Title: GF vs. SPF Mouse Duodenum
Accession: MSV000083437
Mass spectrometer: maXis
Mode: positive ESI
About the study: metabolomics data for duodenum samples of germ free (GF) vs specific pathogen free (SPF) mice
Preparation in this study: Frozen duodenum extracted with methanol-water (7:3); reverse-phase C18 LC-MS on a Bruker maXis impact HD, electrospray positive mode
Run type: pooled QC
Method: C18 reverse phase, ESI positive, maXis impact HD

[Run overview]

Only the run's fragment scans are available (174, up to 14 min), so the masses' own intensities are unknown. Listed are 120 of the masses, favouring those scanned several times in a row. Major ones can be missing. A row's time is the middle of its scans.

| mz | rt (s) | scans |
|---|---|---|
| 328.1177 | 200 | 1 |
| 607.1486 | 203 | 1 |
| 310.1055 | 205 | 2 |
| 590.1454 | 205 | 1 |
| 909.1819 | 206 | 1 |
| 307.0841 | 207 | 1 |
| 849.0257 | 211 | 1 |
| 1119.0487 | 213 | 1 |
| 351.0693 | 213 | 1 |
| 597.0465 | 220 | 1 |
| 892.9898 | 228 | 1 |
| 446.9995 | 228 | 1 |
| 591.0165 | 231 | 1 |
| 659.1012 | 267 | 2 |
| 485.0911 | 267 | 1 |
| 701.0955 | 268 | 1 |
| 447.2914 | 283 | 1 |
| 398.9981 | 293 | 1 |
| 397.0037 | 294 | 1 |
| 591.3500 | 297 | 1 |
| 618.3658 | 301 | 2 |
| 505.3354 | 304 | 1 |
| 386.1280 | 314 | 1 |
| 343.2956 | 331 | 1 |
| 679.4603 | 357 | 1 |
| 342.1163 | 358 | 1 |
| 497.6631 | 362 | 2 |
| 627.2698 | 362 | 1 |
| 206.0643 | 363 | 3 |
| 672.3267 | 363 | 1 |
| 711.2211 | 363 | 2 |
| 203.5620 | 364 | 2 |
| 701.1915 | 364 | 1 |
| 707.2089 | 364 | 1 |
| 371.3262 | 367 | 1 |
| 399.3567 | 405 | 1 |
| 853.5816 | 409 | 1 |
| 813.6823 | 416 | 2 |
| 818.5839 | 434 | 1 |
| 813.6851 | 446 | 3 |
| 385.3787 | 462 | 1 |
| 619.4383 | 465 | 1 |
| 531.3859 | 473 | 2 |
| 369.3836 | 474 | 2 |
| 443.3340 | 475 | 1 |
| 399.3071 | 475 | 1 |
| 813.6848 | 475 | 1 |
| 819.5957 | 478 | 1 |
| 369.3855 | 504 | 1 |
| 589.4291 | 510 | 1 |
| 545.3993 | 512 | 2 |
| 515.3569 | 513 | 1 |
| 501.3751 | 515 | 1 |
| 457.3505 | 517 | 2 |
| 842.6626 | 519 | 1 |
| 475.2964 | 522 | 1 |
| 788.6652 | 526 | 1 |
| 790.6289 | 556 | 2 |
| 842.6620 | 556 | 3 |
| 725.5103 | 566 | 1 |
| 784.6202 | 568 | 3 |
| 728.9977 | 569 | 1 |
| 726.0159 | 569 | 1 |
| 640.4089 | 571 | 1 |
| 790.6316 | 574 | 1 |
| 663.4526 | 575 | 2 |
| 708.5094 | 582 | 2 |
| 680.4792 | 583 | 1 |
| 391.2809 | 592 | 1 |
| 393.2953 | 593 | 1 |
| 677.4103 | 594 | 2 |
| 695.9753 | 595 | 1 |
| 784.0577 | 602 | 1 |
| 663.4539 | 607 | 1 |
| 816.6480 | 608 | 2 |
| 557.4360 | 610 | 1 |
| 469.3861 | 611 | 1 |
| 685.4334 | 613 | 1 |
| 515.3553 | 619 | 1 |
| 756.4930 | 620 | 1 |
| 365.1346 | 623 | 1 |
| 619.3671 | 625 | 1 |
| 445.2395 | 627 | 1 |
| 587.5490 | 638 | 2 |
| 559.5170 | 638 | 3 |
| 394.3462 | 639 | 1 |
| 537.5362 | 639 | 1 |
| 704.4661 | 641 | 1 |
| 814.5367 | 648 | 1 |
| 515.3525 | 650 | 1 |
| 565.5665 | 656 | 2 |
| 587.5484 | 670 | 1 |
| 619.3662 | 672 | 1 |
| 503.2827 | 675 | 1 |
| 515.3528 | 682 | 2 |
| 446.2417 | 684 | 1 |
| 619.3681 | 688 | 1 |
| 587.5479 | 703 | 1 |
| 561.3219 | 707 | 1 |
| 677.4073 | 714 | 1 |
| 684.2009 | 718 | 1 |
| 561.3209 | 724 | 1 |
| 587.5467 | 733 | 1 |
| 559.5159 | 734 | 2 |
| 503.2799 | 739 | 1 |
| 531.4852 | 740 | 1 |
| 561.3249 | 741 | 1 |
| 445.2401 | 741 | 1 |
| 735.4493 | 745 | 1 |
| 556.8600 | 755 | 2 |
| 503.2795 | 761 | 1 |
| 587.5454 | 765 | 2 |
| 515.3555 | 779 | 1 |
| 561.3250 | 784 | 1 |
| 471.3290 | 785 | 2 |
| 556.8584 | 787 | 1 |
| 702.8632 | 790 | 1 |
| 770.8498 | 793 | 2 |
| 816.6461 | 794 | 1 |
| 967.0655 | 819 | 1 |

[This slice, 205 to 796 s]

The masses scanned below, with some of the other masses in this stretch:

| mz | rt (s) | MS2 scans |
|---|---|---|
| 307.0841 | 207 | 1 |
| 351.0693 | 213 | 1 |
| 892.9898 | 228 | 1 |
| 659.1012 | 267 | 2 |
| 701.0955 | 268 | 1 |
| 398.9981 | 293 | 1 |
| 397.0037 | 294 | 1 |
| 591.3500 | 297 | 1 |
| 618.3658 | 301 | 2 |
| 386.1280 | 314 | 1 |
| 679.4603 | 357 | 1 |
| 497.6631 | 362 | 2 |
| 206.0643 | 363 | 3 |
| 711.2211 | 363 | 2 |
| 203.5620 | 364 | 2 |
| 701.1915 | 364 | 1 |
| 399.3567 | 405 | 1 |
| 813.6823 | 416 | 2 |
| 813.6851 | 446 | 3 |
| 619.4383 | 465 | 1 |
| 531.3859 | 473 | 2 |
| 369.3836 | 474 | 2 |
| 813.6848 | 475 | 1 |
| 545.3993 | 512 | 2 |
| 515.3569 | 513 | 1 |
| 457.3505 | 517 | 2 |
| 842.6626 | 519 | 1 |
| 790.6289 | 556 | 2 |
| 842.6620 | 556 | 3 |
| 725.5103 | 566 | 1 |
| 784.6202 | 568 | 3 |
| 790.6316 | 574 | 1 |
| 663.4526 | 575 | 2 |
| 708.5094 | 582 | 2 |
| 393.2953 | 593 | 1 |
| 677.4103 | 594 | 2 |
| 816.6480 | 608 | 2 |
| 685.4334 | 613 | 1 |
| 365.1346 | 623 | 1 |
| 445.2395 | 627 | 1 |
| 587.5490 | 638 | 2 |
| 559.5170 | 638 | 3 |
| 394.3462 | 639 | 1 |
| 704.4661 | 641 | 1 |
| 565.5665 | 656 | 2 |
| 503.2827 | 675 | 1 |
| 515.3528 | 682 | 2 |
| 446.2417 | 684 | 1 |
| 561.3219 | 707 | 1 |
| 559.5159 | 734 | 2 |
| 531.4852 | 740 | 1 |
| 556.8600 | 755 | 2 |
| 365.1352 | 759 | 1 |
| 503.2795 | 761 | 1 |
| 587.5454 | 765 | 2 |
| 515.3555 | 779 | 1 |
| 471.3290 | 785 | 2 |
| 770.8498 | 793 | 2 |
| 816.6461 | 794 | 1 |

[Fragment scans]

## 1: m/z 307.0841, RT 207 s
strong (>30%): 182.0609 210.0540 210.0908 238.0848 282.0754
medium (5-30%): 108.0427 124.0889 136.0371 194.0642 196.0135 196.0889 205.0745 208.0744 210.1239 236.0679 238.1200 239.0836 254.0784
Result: Unknown.

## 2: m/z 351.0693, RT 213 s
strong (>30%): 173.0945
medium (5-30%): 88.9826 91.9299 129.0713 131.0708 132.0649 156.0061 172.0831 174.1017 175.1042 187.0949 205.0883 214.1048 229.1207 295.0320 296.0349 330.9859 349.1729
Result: By mass alone: 132.0649 C5H10NO3+, 131.0708 C6H11O3+.

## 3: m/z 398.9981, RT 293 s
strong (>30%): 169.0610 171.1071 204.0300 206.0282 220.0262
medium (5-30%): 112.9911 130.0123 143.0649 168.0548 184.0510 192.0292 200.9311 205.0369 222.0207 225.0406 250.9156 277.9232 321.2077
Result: By mass alone: 169.0610 C7H9N2O3+, 168.0548 C10H6N3+.

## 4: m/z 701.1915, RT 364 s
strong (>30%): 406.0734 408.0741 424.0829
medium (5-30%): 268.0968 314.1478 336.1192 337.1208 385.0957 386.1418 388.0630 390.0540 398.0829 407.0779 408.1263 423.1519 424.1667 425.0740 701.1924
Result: Candidate ion formulas, none certain: C24H38N4O18P+, score 0.19.

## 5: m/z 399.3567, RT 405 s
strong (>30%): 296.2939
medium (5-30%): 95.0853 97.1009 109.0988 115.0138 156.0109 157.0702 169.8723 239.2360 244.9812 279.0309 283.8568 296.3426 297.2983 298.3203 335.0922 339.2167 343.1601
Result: Ion C23H47N2O3+, likely [M+H]+ of C23H46N2O3; structure open. Class: Carboxylic acids and derivatives.
Candidates for C23H46N2O3 [M+H]+, with the chance of each:
pendecamaine, CCCCCCCCCCCCCCCC(=O)NCCC[N+](C)(C)CC(=O)[O-], p=49%
something else, p=51%
Annotated peaks:
95.0853 C7H11+
97.1009 C7H13+
239.2360 C16H31O+ (C7H16N2O2 lost)
296.2939 C19H38NO+ (C4H9NO2 lost)

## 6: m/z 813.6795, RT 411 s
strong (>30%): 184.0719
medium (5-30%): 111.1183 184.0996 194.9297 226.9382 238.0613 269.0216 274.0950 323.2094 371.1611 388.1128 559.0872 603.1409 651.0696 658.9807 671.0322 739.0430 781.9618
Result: sphingomyelin; SM 42:2;O2; C47H93N2O6P; [M+H]+.
Annotated peaks:
323.2094 C14H32N2O4P+

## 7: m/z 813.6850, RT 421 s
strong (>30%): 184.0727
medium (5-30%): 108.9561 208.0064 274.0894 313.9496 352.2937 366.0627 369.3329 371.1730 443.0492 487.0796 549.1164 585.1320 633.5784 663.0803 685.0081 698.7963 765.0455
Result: Level 3: SM 42:2;O2 | C47H93N2O6P | [M+H]+.
Annotated peaks:
184.0727 C5H15NO4P+

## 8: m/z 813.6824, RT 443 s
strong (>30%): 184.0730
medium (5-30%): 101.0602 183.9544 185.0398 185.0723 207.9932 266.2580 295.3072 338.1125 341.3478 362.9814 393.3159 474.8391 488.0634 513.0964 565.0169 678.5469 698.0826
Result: sphingomyelin; SM 42:2;O2; C47H93N2O6P; [M+H]+.
Annotated peaks:
101.0602 C5H9O2+
184.0730 C5H15NO4P+
393.3159 C28H41O+

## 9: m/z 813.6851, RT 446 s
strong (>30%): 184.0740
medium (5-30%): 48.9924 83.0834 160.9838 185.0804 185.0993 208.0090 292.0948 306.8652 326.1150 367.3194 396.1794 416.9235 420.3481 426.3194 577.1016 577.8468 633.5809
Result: [M+H]+ of SM 42:2;O2, C47H93N2O6P (rule-based lipid annotation).
Annotated peaks:
184.0740 C5H15NO4P+
292.0948 C11H19NO6P+
367.3194 C23H43O3+
420.3481 C26H46NO3+

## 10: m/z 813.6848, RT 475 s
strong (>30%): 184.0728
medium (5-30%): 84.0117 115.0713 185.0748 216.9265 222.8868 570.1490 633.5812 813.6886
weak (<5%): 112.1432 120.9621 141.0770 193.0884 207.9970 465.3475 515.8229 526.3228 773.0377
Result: Fragments are those of a sphingomyelin. Mass fits SM 42:2;O2, C47H93N2O6P, as [M+H]+.
Annotated peaks:
184.0728 C5H15NO4P+
813.6886 C47H94N2O6P+ precursor

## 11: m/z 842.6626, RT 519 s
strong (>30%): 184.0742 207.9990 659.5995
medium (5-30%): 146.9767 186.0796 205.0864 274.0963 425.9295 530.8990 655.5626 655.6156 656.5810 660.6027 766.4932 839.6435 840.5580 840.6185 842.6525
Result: Ion C48H93NO8P+, likely [M+H]+ of C48H92NO8P; structure open. Class: Glycerophospholipids.
Annotated peaks:
184.0742 C5H15NO4P+
205.0864 C12H13O3+
274.0963 C12H19O5P+•
655.6156 C41H84O3P+ (C7H9NO5 lost)

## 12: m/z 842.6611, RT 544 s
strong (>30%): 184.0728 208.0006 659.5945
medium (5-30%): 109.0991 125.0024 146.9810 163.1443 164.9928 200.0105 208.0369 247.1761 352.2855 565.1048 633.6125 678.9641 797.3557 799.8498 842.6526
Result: Ion C48H93NO8P+, likely [M+H]+ of C48H92NO8P; structure open. Class: Glycerophospholipids.
Annotated peaks:
184.0728 C5H15NO4P+
200.0105 C7H7NO4P+
208.0006 C5H7NO6P+
208.0369 C6H11NO5P+
352.2855 C21H38NO3+
659.5945 C43H79O4+ (C5H14NO4P lost)

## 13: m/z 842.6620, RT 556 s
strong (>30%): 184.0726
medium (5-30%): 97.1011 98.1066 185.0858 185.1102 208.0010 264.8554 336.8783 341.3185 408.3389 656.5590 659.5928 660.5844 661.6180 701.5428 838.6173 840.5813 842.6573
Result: [M+H]+ of PC 40:2, C48H92NO8P (rule-based lipid annotation).
Annotated peaks:
97.1011 C7H13+
184.0726 C5H15NO4P+
208.0010 C5H7NO6P+
842.6573 C48H93NO8P+ precursor

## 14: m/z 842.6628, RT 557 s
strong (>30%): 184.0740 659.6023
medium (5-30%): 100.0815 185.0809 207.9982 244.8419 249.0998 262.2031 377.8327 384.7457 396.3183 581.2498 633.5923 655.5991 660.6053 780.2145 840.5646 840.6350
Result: PC 40:2, C48H92NO8P, [M+H]+; phosphatidylcholine by its class-specific fragments.
Annotated peaks:
184.0740 C5H15NO4P+
185.0809 C9H13O4+
633.5923 C38H82O4P+
659.6023 C46H77NO+•

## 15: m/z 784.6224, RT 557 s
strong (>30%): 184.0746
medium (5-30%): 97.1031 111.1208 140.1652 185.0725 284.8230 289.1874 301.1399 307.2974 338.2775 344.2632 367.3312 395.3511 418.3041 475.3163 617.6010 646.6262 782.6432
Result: Precursor ion composition C45H87NO7P+; no structure assigned.
Annotated peaks:
301.1399 C11H26O7P+
395.3511 C25H47O3+
475.3163 C25H48O6P+
617.6010 C38H82O3P+ (C7H5NO4 lost)

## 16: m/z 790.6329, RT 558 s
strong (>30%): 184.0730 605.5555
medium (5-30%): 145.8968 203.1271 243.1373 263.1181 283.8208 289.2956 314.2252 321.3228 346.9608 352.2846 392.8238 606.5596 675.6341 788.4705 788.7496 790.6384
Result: Lipid: PC 36:0 (C44H88NO8P, [M+H]+). Sum composition; the individual chains are not resolved.
Annotated peaks:
184.0730 C5H15NO4P+
203.1271 C10H19O4+
243.1373 C16H19O2+
352.2846 C21H38NO3+
605.5555 C42H71NO+•
790.6384 C44H89NO8P+ precursor

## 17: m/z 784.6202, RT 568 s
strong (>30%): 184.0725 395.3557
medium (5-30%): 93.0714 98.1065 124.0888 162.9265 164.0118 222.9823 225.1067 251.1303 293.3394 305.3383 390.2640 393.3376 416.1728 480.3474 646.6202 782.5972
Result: Tentative composition C45H87NO7P+. Class: Glycerophospholipids.
Annotated peaks:
184.0725 C5H15NO4P+
251.1303 C17H17NO+•
390.2640 C23H36NO4+
393.3376 C25H45O3+
395.3557 C28H45N+•

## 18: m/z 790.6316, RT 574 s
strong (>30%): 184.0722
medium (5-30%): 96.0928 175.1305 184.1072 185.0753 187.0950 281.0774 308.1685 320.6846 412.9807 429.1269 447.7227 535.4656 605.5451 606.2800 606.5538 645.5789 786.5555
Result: phosphatidylcholine; PC 36:0; C44H88NO8P; [M+H]+.
Annotated peaks:
281.0774 C10H18O7P+
645.5789 C42H77O4+

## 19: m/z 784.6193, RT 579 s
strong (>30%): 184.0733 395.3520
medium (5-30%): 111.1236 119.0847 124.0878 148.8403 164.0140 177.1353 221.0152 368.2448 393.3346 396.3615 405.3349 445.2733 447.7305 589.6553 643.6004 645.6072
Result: Level 4: C45H87NO7P+.
Annotated peaks:
119.0847 C9H11+
184.0733 C5H15NO4P+
393.3346 C25H45O3+
395.3520 C25H47O3+
396.3615 C28H46N+
405.3349 C26H45O3+
445.2733 C23H42O6P+
643.6004 C43H79O3+ (C2H8NO4P lost)

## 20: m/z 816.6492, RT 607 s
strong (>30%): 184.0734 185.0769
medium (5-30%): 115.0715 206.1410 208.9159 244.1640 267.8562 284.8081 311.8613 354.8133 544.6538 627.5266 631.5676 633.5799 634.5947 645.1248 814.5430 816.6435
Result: Lipid: PC 38:1 (C46H90NO8P, [M+H]+).
Annotated peaks:
184.0734 C5H15NO4P+
631.5676 C41H75O4+
633.5799 C41H77O4+ (C5H14NO4P lost)
634.5947 C44H76NO+
816.6435 C46H91NO8P+ precursor

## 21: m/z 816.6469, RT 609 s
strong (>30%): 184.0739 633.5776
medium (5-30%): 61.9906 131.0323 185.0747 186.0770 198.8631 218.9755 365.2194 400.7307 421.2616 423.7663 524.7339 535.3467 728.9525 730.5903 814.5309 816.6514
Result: phosphatidylcholine; PC 38:1; C46H90NO8P; [M+H]+. Only the total of carbons and double bonds is known.
Annotated peaks:
184.0739 C5H15NO4P+
365.2194 C20H31NO5+•
730.5903 C45H81NO4P+
816.6514 C46H91NO8P+ precursor

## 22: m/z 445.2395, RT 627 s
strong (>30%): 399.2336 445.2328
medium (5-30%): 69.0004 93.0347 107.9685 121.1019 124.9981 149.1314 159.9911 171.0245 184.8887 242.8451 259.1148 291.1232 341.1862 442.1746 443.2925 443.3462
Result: Losses from the precursor: CH2O2 to 399.2336. By mass alone: 121.1019 C9H13+.

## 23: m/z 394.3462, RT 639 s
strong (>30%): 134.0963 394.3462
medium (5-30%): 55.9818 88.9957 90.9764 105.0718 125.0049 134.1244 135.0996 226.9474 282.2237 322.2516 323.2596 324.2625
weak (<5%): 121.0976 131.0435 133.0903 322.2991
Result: Ion C28H44N+, likely [M+H]+ of C28H43N; structure open. Class: Benzene and substituted derivatives.
Annotated peaks:
134.0963 C9H12N+
322.2516 C23H32N+ (C5H12 lost)
323.2596 C23H33N+•
394.3462 C28H44N+ precursor

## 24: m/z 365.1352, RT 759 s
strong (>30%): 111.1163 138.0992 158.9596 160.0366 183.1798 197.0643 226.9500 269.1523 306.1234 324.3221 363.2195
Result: Tentative composition C20H22NaO5+. Much of the strong signal is not assigned to this ion.

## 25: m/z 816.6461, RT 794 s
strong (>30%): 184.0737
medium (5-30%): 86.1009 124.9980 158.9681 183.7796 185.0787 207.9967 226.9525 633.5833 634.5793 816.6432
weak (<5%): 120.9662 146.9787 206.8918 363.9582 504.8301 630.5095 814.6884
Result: Ion C46H91NO8P+, likely [M+H]+ of C46H90NO8P; structure open. Class: Glycerophospholipids.
Annotated peaks:
158.9681 CH4O7P+
184.0737 C5H15NO4P+
633.5833 C41H77O4+ (C5H14NO4P lost)
634.5793 C40H76NO4+ (C6H15O4P lost)
816.6432 C46H91NO8P+ precursor

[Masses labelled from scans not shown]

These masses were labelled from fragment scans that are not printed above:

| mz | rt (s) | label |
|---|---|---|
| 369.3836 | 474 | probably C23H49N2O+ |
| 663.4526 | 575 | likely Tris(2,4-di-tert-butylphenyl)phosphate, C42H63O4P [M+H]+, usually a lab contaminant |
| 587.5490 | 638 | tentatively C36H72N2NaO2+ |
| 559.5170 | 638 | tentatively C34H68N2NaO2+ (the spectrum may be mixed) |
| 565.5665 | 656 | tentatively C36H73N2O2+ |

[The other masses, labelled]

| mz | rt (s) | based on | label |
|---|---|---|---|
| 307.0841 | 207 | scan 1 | unlabelled |
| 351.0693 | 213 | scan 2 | unlabelled |
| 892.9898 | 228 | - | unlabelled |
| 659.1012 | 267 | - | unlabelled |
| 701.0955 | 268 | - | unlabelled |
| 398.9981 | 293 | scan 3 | unlabelled |
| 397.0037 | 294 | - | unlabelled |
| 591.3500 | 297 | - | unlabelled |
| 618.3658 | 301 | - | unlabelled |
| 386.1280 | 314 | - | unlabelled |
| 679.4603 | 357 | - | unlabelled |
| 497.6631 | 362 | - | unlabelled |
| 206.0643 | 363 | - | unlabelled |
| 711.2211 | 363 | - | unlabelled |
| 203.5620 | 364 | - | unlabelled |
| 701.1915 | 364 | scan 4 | unlabelled |
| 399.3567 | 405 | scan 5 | probably C23H46N2O3 [M+H]+ |
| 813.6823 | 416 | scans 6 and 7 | SM 42:2;O2, C47H93N2O6P [M+H]+ |
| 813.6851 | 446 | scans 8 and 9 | SM 42:2;O2, C47H93N2O6P [M+H]+ |
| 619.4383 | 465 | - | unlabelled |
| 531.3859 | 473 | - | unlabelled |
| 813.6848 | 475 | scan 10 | SM 42:2;O2, C47H93N2O6P [M+H]+ |
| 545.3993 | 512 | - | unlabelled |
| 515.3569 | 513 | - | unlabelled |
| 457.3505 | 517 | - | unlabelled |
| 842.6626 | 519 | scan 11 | probably C48H92NO8P [M+H]+ |
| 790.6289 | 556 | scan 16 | PC 36:0, C44H88NO8P [M+H]+ |
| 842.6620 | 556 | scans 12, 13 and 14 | PC 40:2, C48H92NO8P [M+H]+ |
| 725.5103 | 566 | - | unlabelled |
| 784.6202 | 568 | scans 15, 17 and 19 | C45H87NO7P+ |
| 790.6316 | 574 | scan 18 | PC 36:0, C44H88NO8P [M+H]+ |
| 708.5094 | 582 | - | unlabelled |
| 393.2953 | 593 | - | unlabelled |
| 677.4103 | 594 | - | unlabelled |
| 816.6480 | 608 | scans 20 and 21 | PC 38:1, C46H90NO8P [M+H]+ |
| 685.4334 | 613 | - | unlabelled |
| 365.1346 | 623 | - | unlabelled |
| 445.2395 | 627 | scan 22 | unlabelled |
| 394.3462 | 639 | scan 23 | probably C28H43N [M+H]+ |
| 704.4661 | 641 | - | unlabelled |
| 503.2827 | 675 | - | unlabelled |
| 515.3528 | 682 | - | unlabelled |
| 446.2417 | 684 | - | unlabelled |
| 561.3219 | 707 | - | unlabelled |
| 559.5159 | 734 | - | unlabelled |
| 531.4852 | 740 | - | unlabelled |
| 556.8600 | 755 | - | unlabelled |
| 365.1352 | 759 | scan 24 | tentatively C20H22NaO5+ (the spectrum may be mixed) |
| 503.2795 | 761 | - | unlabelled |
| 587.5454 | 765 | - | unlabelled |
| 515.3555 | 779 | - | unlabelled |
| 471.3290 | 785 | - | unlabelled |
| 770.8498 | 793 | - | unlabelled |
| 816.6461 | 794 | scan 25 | probably C46H90NO8P [M+H]+ |